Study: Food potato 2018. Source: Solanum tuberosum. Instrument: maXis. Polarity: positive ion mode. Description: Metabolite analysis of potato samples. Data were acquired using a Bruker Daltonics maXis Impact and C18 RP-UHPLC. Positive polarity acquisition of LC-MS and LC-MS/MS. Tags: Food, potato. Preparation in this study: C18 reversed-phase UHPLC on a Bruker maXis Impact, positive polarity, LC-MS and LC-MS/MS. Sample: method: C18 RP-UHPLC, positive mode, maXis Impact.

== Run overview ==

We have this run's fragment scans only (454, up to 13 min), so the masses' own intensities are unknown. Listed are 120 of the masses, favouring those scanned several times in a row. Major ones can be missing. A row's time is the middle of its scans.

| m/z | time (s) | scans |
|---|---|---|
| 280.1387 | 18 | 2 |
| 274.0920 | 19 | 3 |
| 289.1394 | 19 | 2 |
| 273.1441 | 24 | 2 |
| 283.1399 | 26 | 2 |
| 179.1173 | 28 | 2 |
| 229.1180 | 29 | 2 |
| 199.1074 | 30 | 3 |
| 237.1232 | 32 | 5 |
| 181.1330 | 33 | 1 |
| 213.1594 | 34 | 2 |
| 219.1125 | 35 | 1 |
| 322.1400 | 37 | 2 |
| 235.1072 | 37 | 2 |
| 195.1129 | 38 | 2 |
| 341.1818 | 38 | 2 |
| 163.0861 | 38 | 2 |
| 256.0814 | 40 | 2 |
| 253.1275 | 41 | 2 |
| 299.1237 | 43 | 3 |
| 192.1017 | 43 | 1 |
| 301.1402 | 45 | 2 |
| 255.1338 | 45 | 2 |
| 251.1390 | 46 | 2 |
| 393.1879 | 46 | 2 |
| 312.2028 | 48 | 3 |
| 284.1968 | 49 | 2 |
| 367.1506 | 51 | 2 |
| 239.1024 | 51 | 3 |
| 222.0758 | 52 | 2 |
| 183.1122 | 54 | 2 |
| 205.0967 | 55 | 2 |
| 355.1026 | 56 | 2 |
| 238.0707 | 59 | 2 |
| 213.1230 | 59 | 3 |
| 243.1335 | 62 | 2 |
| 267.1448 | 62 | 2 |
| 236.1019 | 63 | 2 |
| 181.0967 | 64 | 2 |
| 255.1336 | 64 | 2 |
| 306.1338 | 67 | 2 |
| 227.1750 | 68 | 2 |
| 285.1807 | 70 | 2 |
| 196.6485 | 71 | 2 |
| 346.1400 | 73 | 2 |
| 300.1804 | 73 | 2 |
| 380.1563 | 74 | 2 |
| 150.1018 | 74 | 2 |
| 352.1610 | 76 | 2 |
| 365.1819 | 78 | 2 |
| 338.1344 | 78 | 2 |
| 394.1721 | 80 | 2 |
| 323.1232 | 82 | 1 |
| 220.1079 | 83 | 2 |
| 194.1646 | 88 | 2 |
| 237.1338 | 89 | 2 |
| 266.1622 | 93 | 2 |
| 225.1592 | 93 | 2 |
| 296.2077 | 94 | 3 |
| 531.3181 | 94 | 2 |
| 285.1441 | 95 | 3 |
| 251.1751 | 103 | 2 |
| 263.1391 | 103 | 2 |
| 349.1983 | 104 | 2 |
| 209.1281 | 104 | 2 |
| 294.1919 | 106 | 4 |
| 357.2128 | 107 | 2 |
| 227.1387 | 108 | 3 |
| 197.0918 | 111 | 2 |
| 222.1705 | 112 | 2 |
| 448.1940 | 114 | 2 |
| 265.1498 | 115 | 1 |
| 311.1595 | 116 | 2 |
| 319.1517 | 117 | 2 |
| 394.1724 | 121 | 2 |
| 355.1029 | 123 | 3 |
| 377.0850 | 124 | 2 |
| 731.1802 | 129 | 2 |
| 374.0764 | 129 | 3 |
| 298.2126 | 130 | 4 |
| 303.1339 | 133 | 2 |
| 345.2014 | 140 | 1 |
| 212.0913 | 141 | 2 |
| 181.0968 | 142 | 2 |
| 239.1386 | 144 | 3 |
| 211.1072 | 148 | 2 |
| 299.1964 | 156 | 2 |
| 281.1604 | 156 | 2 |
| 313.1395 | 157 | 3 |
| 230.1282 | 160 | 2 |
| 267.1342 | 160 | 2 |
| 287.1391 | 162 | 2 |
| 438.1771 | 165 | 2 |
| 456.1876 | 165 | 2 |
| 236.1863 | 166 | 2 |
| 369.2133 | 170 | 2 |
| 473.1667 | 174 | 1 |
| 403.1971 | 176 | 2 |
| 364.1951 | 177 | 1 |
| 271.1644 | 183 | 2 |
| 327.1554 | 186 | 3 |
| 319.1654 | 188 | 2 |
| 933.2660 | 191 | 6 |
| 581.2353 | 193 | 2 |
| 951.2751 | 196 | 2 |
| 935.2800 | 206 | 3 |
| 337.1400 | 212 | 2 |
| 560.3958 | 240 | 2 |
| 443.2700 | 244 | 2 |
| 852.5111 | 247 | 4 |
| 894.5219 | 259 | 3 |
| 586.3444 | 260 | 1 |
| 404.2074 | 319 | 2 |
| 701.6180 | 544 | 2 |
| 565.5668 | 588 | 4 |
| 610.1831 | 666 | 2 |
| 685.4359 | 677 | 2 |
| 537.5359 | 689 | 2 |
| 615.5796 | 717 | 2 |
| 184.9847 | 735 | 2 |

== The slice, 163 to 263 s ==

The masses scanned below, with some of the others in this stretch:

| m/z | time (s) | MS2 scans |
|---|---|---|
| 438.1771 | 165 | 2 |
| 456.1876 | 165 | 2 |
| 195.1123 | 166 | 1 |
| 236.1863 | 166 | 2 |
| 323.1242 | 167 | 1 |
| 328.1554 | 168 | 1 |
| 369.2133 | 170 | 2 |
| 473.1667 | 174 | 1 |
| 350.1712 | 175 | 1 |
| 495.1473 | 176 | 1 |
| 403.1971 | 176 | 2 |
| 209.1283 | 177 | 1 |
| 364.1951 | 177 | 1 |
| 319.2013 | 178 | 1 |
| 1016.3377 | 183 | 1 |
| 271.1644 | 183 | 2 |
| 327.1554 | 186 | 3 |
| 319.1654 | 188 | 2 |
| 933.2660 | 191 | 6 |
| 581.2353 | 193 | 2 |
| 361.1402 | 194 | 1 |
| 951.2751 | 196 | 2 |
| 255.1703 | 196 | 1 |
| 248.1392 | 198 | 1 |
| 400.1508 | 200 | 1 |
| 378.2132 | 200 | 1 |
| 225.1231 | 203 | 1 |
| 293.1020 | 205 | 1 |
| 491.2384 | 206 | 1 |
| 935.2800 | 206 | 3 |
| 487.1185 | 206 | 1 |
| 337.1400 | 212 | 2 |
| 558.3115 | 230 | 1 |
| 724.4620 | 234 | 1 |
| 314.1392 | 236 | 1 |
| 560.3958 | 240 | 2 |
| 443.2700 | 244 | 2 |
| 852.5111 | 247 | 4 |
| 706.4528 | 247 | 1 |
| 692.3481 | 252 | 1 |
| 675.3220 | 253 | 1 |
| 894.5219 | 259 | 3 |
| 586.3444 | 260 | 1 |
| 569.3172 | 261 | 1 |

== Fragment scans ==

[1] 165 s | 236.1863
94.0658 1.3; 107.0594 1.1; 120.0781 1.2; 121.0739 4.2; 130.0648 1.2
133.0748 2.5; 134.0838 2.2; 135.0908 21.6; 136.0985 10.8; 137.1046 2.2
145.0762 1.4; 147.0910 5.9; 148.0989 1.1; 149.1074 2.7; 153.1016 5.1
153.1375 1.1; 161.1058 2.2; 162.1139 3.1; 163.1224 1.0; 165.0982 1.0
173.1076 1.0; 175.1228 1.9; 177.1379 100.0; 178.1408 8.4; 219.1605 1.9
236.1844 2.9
Ion formula C12H22N5+; adduct and structure open.
Annotated peaks: 236.1844 precursor; 177.1379 C11H17N2+ (loss of CH5N3); 121.0739 C7H9N2+ (loss of C5H13N3)

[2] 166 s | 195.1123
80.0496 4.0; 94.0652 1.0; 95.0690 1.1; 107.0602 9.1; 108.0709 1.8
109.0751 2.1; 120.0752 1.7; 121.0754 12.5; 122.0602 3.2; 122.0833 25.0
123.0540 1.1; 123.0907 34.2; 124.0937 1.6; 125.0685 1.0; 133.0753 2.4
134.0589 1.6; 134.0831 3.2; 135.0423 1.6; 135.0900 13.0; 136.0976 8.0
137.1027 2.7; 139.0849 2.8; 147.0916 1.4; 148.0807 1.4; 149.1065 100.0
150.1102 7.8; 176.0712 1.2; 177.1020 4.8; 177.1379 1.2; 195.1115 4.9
Ion C10H15N2O2+, likely [M+H]+ of C10H14N2O2; structure open. Likely class: Diazines.
Chance of each structure for C10H14N2O2 [M+H]+: 4-(5,6-dimethylpyrazin-2-yl)butanoic acid, Cc1ncc(CCCC(=O)O)nc1C (10%); Cc1cnc(C)c(CCCC(=O)O)n1 (in silico) (7%); Cc1cnc(CCCC(=O)O)c(C)n1 (in silico) (4%); something else (79%)
Annotated peaks: 195.1115 precursor; 177.1020 C10H13N2O+ (loss of H2O); 149.1065 C9H13N2+ (loss of CH2O2); 123.0907 C7H11N2+ (loss of C3H4O2); 121.0754 C7H9N2+ (loss of C3H6O2); 107.0602 C6H7N2+ (loss of C4H8O2)

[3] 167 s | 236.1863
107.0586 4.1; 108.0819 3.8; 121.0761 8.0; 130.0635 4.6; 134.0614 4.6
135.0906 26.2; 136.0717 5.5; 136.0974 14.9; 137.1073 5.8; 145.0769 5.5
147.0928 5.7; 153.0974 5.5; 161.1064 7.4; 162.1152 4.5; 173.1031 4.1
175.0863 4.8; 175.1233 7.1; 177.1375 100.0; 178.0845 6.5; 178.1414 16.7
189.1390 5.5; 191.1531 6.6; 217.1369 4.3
Ion C12H22N5+, likely [M+H]+ of C12H21N5; structure open.
Annotated peaks: 177.1375 C11H17N2+ (loss of CH5N3); 175.1233 C11H15N2+ (loss of CH7N3); 161.1064 C10H13N2+ (loss of C2H9N3); 137.1073 C8H13N2+ (loss of C4H9N3); 121.0761 C7H9N2+ (loss of C5H13N3); 107.0586 C6H7N2+ (loss of C6H15N3)

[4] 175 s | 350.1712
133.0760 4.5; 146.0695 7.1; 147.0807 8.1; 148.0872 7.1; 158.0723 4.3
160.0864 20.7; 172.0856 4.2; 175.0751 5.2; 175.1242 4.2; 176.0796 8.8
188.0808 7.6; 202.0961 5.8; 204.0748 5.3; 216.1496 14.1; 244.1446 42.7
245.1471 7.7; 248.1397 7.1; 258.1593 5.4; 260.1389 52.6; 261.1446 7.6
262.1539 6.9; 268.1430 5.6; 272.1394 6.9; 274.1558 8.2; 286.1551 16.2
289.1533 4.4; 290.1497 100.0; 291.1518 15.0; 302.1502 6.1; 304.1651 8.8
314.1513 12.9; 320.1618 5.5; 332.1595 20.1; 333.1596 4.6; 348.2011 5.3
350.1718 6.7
Ion C17H24N3O5+, likely [M+H]+ of C17H23N3O5; structure open.
Annotated peaks: 350.1718 precursor; 332.1595 C17H22N3O4+ (loss of H2O); 320.1618 C16H22N3O4+ (loss of CH2O); 314.1513 C17H20N3O3+ (loss of 2 H2O); 304.1651 C16H22N3O3+ (loss of CH2O2); 302.1502 C16H20N3O3+ (loss of CH4O2); 290.1497 C15H20N3O3+ (loss of C2H4O2); 289.1533 C16H21N2O3+ (loss of CH3NO2); 286.1551 C16H20N3O2+ (loss of CH2O2 + H2O); 274.1558 C15H20N3O2+ (loss of C2H4O3); 272.1394 C15H18N3O2+ (loss of C2H6O3); 268.1430 C16H18N3O+; 262.1539 C14H20N3O2+ (loss of C3H4O3); 260.1389 C14H18N3O2+ (loss of C3H6O3); 258.1593 C15H20N3O+ (loss of C2H4O4); 204.0748 C10H10N3O2+ (loss of C7H14O3); 202.0961 C11H12N3O+ (loss of C6H12O4); 188.0808 C10H10N3O+ (loss of C7H14O4); 176.0796 C9H10N3O+ (loss of C8H14O4); 175.0751 C11H11O2+ (loss of C6H13N3O3); 172.0856 C10H10N3+ (loss of C7H14O5); 160.0864 C9H10N3+ (loss of C8H14O5); 146.0695 C8H8N3+; 133.0760 C8H9N2+

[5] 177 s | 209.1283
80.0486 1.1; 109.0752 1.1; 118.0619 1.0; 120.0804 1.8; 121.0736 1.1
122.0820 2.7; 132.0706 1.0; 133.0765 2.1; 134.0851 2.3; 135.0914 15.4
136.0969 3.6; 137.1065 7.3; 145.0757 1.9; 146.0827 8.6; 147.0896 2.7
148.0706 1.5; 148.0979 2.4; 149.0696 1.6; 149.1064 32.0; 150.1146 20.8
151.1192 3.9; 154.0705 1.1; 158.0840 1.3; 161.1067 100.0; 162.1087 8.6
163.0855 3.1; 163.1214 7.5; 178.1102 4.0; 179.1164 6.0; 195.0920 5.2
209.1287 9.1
Ion formula C11H17N2O2+; adduct and structure open.
Annotated peaks: 209.1287 precursor; 179.1164 C10H15N2O+ (loss of CH2O); 163.1214 C10H15N2+ (loss of CH2O2); 161.1067 C10H13N2+ (loss of CH4O2); 149.1064 C9H13N2+ (loss of C2H4O2); 137.1065 C8H13N2+ (loss of C3H4O2)

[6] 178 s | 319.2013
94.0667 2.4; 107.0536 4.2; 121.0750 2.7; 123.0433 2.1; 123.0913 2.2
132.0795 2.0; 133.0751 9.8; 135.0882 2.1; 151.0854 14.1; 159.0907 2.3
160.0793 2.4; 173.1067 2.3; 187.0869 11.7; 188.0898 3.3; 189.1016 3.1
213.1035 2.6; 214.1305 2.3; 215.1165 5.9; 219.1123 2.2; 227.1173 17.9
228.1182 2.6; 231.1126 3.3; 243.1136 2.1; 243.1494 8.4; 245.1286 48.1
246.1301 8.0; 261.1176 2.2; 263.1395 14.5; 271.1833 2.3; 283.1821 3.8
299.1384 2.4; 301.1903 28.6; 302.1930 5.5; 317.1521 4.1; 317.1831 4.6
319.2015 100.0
Ion C18H27N2O3+, likely [M+H]+ of C18H26N2O3; structure open.
Annotated peaks: 319.2015 precursor; 301.1903 C18H25N2O2+ (loss of H2O); 263.1395 C14H19N2O3+ (loss of C4H8); 245.1286 C14H17N2O2+ (loss of C4H10O); 243.1494 C15H19N2O+ (loss of C3H8O2); 231.1126 C13H15N2O2+ (loss of C5H12O); 219.1123 C12H15N2O2+ (loss of C6H12O); 215.1165 C13H15N2O+ (loss of C5H12O2); 189.1016 C11H13N2O+ (loss of C7H14O2); 187.0869 C11H11N2O+ (loss of C7H16O2); 173.1067 C11H13N2+ (loss of C7H14O3); 159.0907 C10H11N2+ (loss of C8H16O3); 151.0854 C8H11N2O+ (loss of C10H16O2); 133.0751 C8H9N2+ (loss of C10H18O3); 132.0795 C9H10N+ (loss of C9H17NO3); 123.0913 C7H11N2+ (loss of C11H16O3); 123.0433 C7H7O2+ (loss of C11H20N2O); 121.0750 C7H9N2+ (loss of C11H18O3)

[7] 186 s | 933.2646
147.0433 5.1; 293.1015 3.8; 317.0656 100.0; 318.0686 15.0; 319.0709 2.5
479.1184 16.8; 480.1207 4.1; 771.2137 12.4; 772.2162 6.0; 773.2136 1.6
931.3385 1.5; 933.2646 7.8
Petunidin-3-coumaroyl rutinoside-5-glucoside, C43H49O23, [M]+, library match (level 2). SMILES COc1cc(-c2[o+]c3cc(O)cc(OC4OC(CO)C(O)C(O)C4O)c3cc2OC2OC(COC3OC(C)C(OC(=O)C=Cc4ccc(O)cc4)C(O)C3O)C(O)C(O)C2O)cc(O)c1O Isomers are not excluded. Compound class: Phenylpropanoids and polyketides > Flavonoids.
Annotated peaks: 933.2646 precursor; 773.2136 C33H41O21+ (loss of C10H8O2); 317.0656 C16H13O7+

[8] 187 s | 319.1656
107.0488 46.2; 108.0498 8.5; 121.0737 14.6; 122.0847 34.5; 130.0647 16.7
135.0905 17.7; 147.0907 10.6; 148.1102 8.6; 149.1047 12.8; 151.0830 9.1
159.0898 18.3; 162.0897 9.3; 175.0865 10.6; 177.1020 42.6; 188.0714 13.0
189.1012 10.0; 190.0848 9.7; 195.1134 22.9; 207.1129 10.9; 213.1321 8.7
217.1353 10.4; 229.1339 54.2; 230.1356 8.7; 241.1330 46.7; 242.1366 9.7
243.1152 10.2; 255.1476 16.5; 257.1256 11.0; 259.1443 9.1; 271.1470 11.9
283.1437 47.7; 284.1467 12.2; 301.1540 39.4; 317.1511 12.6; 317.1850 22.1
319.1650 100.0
Ion C17H23N2O4+, likely [M+H]+ of C17H22N2O4; structure open.
Annotated peaks: 319.1650 precursor; 301.1540 C17H21N2O3+ (loss of H2O); 283.1437 C17H19N2O2+ (loss of 2 H2O); 259.1443 C15H19N2O2+ (loss of C2H4O2); 257.1256 C15H17N2O2+ (loss of C2H6O2); 255.1476 C16H19N2O+ (loss of CH2O2 + H2O); 241.1330 C15H17N2O+ (loss of C2H6O3); 229.1339 C14H17N2O+ (loss of C3H6O3); 207.1129 C11H15N2O2+ (loss of C6H8O2); 195.1134 C10H15N2O2+ (loss of C7H8O2); 190.0848 C11H12NO2+ (loss of C6H11NO2); 189.1012 C11H13N2O+ (loss of C6H10O3); 188.0714 C11H10NO2+ (loss of C6H13NO2); 177.1020 C10H13N2O+ (loss of C7H10O3); 175.0865 C10H11N2O+ (loss of C7H12O3); 162.0897 C10H12NO+ (loss of C7H11NO3); 159.0898 C10H11N2+ (loss of C7H12O4); 148.1102 C10H14N+ (loss of C7H9NO4); 130.0647 C9H8N+ (loss of C8H15NO4); 107.0488 C7H7O+

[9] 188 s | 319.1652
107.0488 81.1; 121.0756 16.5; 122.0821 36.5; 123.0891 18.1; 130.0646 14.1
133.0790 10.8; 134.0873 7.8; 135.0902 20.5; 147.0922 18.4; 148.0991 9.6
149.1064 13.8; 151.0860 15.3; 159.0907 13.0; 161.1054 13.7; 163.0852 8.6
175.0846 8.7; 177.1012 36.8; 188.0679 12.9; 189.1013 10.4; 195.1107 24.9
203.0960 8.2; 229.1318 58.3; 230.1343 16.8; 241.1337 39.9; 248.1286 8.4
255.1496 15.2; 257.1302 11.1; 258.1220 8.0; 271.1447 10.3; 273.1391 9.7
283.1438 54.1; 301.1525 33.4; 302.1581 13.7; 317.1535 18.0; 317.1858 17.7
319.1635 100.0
Ion C17H23N2O4+, likely [M+H]+ of C17H22N2O4; structure open.
Annotated peaks: 319.1635 precursor; 301.1525 C17H21N2O3+ (loss of H2O); 283.1438 C17H19N2O2+ (loss of 2 H2O); 271.1447 C16H19N2O2+ (loss of CH4O2); 255.1496 C16H19N2O+ (loss of CH2O2 + H2O); 248.1286 C14H18NO3+ (loss of C3H5NO); 241.1337 C15H17N2O+ (loss of C2H6O3); 229.1318 C14H17N2O+ (loss of C3H6O3); 195.1107 C10H15N2O2+ (loss of C7H8O2); 189.1013 C11H13N2O+ (loss of C6H10O3); 188.0679 C11H10NO2+ (loss of C6H13NO2); 177.1012 C10H13N2O+ (loss of C7H10O3); 175.0846 C10H11N2O+ (loss of C7H12O3); 163.0852 C9H11N2O+ (loss of C8H12O3); 161.1054 C10H13N2+ (loss of C7H10O4); 159.0907 C10H11N2+ (loss of C7H12O4); 151.0860 C8H11N2O+ (loss of C9H12O3); 149.1064 C9H13N2+ (loss of C8H10O4); 130.0646 C9H8N+ (loss of C8H15NO4); 122.0821 C4H12NO3+ (loss of C13H11NO); 121.0756 C7H9N2+ (loss of C10H14O4); 107.0488 C7H7O+

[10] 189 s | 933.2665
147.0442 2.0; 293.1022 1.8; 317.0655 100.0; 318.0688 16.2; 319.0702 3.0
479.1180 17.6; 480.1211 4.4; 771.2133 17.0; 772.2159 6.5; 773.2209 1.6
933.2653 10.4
C43H49O23, seen as [M]+. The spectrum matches Petunidin-3-coumaroyl rutinoside-5-glucoside, COc1cc(-c2[o+]c3cc(O)cc(OC4OC(CO)C(O)C(O)C4O)c3cc2OC2OC(COC3OC(C)C(OC(=O)C=Cc4ccc(O)cc4)C(O)C3O)C(O)C(O)C2O)cc(O)c1O (MSI level 2). Regioisomers cannot be ruled out by MS2. (Phenylpropanoids and polyketides / Flavonoids).
Annotated peaks: 933.2653 precursor; 317.0655 C16H13O7+

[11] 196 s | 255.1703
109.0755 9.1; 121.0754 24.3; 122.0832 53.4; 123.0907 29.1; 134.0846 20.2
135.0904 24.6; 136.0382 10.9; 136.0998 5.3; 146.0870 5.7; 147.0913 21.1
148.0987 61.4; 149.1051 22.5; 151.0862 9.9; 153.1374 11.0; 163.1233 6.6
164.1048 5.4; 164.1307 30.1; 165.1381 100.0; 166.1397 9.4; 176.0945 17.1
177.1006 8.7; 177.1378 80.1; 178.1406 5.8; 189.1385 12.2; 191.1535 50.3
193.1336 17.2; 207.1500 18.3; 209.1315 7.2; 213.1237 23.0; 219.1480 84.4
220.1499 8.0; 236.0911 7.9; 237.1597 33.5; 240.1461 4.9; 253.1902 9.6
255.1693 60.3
Ion C13H23N2O3+, likely [M+H]+ of C13H22N2O3; structure open.
Annotated peaks: 255.1693 precursor; 237.1597 C13H21N2O2+ (loss of H2O); 219.1480 C13H19N2O+ (loss of 2 H2O); 213.1237 C10H17N2O3+ (loss of C3H6); 207.1500 C12H19N2O+ (loss of CH4O2); 193.1336 C11H17N2O+ (loss of C2H6O2); 191.1535 C12H19N2+ (loss of CH2O2 + H2O); 189.1385 C12H17N2+; 177.1378 C11H17N2+ (loss of C2H6O3); 177.1006 C10H13N2O+; 165.1381 C10H17N2+ (loss of C3H6O3); 164.1048 C10H14NO+ (loss of C3H9NO2); 163.1233 C10H15N2+ (loss of C3H8O3); 153.1374 C9H17N2+ (loss of C4H6O3); 151.0862 C8H11N2O+ (loss of C5H12O2); 136.0382 C7H6NO2+; 123.0907 C7H11N2+ (loss of C6H12O3); 121.0754 C7H9N2+ (loss of C6H14O3); 109.0755 C6H9N2+ (loss of C7H14O3)

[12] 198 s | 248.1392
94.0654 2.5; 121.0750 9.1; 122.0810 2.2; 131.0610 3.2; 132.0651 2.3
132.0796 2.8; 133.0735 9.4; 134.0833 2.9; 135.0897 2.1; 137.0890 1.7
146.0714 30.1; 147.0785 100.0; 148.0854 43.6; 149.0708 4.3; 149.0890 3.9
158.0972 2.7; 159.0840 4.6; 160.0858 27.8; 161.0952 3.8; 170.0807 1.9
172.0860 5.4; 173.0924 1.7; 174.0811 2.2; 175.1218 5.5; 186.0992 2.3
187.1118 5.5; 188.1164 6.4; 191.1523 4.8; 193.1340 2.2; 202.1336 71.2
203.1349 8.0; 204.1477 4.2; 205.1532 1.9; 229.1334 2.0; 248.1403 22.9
Tentative composition C13H18N3O2+.
Annotated peaks: 248.1403 precursor; 204.1477 C12H18N3+ (loss of CO2); 202.1336 C12H16N3+ (loss of CH2O2); 188.1164 C11H14N3+ (loss of C2H4O2); 175.1218 C11H15N2+ (loss of C2H3NO2); 172.0860 C10H10N3+ (loss of C3H8O2); 160.0858 C9H10N3+ (loss of C4H8O2); 149.0708 C8H9N2O+ (loss of C5H9NO); 148.0854 C8H10N3+ (loss of C5H8O2); 146.0714 C8H8N3+ (loss of C5H10O2); 121.0750 C7H9N2+ (loss of C6H9NO2)

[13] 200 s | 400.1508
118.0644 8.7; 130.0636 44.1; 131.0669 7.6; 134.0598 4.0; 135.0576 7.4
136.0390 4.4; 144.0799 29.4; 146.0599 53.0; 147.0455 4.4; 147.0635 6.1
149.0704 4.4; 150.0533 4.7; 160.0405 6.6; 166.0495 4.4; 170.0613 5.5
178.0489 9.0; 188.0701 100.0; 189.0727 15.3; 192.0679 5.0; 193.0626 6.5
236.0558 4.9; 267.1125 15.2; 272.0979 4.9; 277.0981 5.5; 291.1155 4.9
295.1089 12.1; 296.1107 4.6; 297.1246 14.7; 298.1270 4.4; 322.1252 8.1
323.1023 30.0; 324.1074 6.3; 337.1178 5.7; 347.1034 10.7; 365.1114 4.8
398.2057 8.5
Ion C20H22N3O6+, likely [M+H]+ of C20H21N3O6; structure open. Likely class: Carboxylic acids and derivatives.
Annotated peaks: 365.1114 C20H17N2O5+ (loss of H2O + NH3); 347.1034 C20H15N2O4+ (loss of 2 H2O + NH3); 337.1178 C19H17N2O4+ (loss of CH5NO2); 323.1023 C18H15N2O4+ (loss of C2H7NO2); 322.1252 C16H20NO6+ (loss of C4H2N2); 297.1246 C17H17N2O3+ (loss of C3H5NO3); 295.1089 C17H15N2O3+ (loss of C3H7NO3); 277.0981 C17H13N2O2+ (loss of C3H9NO4); 267.1125 C16H15N2O2+ (loss of C4H7NO4); 236.0558 C11H10NO5+ (loss of C9H12N2O); 188.0701 C11H10NO2+; 178.0489 C9H8NO3+; 166.0495 C8H8NO3+; 150.0533 C8H8NO2+; 149.0704 C8H9N2O+; 146.0599 C9H8NO+; 144.0799 C10H10N+; 136.0390 C7H6NO2+; 130.0636 C9H8N+; 118.0644 C8H8N+

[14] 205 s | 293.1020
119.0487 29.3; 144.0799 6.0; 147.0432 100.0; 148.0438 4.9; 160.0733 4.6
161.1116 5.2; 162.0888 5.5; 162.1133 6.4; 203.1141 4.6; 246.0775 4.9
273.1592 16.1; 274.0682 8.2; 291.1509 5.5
Ion formula C15H17O6+; adduct and structure open. Likely class: Cinnamic acids and derivatives.
Annotated peaks: 147.0432 C9H7O2+ (loss of C6H10O4); 119.0487 C8H7O+ (loss of C7H10O5)

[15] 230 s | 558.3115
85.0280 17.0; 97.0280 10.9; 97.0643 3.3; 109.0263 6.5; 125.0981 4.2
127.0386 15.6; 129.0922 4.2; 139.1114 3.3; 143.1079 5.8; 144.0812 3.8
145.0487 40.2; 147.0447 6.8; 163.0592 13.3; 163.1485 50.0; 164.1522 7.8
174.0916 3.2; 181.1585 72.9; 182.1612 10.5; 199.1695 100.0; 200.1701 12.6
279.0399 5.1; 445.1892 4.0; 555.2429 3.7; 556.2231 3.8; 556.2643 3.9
Ion C24H48NO13+, likely [M+NH4]+ of C24H44O13; structure open.
Annotated peaks: 199.1695 C12H23O2+; 181.1585 C12H21O+; 163.1485 C12H19+; 163.0592 C6H11O5+; 147.0447 C9H7O2+; 145.0487 C6H9O4+; 127.0386 C6H7O3+; 109.0263 C6H5O2+; 97.0280 C5H5O2+; 85.0280 C4H5O2+

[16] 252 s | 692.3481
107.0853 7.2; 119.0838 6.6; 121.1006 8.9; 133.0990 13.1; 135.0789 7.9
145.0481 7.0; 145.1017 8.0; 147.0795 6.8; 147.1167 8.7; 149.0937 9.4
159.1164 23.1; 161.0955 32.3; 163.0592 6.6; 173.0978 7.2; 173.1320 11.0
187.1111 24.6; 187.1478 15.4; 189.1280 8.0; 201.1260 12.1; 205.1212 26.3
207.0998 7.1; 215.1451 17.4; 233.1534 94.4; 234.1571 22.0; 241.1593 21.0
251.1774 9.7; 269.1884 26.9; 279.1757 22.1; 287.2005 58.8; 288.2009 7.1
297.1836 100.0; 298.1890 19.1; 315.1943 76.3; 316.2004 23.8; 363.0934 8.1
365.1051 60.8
Ion C32H54NO15+, likely [M+NH4]+ of C32H50O15; structure open. Likely class: Prenol lipids.
Annotated peaks: 365.1051 C14H21O11+; 315.1943 C20H27O3+; 297.1836 C20H25O2+; 287.2005 C19H27O2+; 269.1884 C19H25O+; 251.1774 C19H23+; 241.1593 C17H21O+; 233.1534 C15H21O2+; 207.0998 C12H15O3+; 205.1212 C13H17O2+; 201.1260 C14H17O+; 189.1280 C13H17O+; 187.1478 C14H19+; 187.1111 C13H15O+; 173.1320 C13H17+; 163.0592 C6H11O5+; 161.0955 C11H13O+; 159.1164 C12H15+; 147.1167 C11H15+; 145.1017 C11H13+; 145.0481 C6H9O4+; 133.0990 C10H13+; 121.1006 C9H13+; 119.0838 C9H11+; 107.0853 C8H11+

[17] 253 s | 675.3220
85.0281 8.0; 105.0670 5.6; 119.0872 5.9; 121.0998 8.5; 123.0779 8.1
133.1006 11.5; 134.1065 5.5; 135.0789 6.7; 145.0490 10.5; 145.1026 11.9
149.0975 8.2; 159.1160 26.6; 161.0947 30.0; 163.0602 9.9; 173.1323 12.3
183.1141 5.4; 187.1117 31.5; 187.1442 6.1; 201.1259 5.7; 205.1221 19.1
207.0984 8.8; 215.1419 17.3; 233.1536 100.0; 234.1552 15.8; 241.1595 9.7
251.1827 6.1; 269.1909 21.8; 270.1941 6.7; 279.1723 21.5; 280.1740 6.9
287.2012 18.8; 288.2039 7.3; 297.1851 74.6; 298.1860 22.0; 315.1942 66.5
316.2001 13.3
Elutes with scan 16, and the two masses fit one molecule, C32H50O15, as [M+NH4]+ there and [M+H]+ here. The ion is then C32H51O15+.
Annotated peaks: 315.1942 C20H27O3+; 297.1851 C20H25O2+; 287.2012 C19H27O2+; 279.1723 C20H23O+; 269.1909 C19H25O+; 251.1827 C12H27O5+; 241.1595 C17H21O+; 233.1536 C15H21O2+; 215.1419 C15H19O+; 205.1221 C13H17O2+; 201.1259 C14H17O+; 187.1117 C13H15O+; 173.1323 C13H17+; 163.0602 C6H11O5+; 161.0947 C11H13O+; 159.1160 C12H15+; 145.0490 C6H9O4+; 133.1006 C10H13+; 121.0998 C9H13+; 85.0281 C4H5O2+

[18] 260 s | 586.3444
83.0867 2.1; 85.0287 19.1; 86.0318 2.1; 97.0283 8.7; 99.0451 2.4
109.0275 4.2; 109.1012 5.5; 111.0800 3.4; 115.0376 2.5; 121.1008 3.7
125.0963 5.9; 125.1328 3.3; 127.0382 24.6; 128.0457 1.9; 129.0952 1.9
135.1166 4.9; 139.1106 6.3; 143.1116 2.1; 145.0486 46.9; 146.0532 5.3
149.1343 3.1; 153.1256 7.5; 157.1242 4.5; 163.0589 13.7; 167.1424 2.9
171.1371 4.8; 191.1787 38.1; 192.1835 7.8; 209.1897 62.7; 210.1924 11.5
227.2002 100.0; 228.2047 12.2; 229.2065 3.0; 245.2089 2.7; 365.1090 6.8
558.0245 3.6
Ion C26H52NO13+, likely [M+NH4]+ of C26H48O13; structure open.
Annotated peaks: 227.2002 C14H27O2+; 209.1897 C14H25O+; 191.1787 C14H23+; 171.1371 C10H19O2+; 163.0589 C6H11O5+; 153.1256 C10H17O+; 145.0486 C6H9O4+; 139.1106 C9H15O+; 135.1166 C10H15+; 127.0382 C6H7O3+; 125.0963 C8H13O+; 109.1012 C8H13+; 109.0275 C6H5O2+; 97.0283 C5H5O2+; 85.0287 C4H5O2+

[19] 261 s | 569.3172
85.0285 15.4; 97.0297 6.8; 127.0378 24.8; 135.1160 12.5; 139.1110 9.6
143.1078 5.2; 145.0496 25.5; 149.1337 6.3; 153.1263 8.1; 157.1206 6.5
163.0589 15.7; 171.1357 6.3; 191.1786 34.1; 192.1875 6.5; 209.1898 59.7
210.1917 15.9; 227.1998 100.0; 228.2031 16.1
Appears at about the same time as scan 18, and together they fit one molecule, C26H48O13, as [M+NH4]+ there and [M+H]+ here. The ion is then C26H49O13+.
Annotated peaks: 227.1998 C14H27O2+; 209.1898 C14H25O+; 191.1786 C14H23+; 171.1357 C10H19O2+; 163.0589 C6H11O5+; 157.1206 C9H17O2+; 153.1263 C10H17O+; 145.0496 C6H9O4+; 139.1110 C9H15O+; 135.1160 C10H15+; 127.0378 C6H7O3+; 85.0285 C4H5O2+

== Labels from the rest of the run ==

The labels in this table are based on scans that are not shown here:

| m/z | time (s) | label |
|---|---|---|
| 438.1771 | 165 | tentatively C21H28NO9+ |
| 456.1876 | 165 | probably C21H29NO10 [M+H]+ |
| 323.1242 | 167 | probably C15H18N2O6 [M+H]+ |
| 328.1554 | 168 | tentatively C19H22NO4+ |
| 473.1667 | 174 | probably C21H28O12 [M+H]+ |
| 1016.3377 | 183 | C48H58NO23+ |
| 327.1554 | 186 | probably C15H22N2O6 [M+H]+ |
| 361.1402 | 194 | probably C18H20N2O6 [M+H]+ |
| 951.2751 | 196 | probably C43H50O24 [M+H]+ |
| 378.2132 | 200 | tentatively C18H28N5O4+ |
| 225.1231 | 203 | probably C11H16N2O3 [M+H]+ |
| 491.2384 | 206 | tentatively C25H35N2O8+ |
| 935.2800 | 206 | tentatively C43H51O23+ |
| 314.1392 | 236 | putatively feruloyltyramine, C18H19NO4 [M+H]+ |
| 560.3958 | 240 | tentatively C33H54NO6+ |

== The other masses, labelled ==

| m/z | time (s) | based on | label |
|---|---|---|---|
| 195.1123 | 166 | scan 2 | probably C10H14N2O2 [M+H]+ |
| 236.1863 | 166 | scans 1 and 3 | probably C12H21N5 [M+H]+ |
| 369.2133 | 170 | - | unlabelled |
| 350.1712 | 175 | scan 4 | probably C17H23N3O5 [M+H]+ |
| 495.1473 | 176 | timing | probably [M+Na]+ of the molecule that gives 473.1667 (C21H28O12) |
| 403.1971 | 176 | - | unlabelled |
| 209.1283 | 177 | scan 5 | C11H17N2O2+ |
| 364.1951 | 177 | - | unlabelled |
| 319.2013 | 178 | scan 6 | probably C18H26N2O3 [M+H]+ |
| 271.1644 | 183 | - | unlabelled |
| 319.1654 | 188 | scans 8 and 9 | probably C17H22N2O4 [M+H]+ |
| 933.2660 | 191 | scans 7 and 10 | putatively Petunidin-3-coumaroyl rutinoside-5-glucoside or an isomer, C43H49O23 [M]+ |
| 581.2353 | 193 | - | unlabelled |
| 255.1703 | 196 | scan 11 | probably C13H22N2O3 [M+H]+ |
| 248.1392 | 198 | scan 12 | tentatively C13H18N3O2+ |
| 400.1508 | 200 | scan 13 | probably C20H21N3O6 [M+H]+ |
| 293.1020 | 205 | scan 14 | C15H17O6+ |
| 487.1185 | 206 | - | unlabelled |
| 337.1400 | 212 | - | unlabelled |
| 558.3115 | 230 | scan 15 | probably C24H44O13 [M+NH4]+ |
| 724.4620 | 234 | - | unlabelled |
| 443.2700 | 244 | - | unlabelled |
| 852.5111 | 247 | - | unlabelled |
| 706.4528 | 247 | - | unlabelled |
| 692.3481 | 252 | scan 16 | probably C32H50O15 [M+NH4]+ |
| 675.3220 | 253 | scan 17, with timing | probably [M+H]+ of the molecule that gives 692.3481 (C32H50O15) |
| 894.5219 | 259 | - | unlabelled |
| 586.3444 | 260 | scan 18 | probably C26H48O13 [M+NH4]+ |
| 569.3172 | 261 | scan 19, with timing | probably [M+H]+ of the molecule that gives 586.3444 (C26H48O13) |

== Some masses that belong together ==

- At 174 s, 2 masses probably come from one molecule, C21H28O12: 473.1667 [M+H]+ and 495.1473 [M+Na]+.
- At 252 s, 2 masses probably come from one molecule, C32H50O15: 692.3481 [M+NH4]+ and 675.3220 [M+H]+.
- At 260 s, 2 masses probably come from one molecule, C26H48O13: 586.3444 [M+NH4]+ and 569.3172 [M+H]+.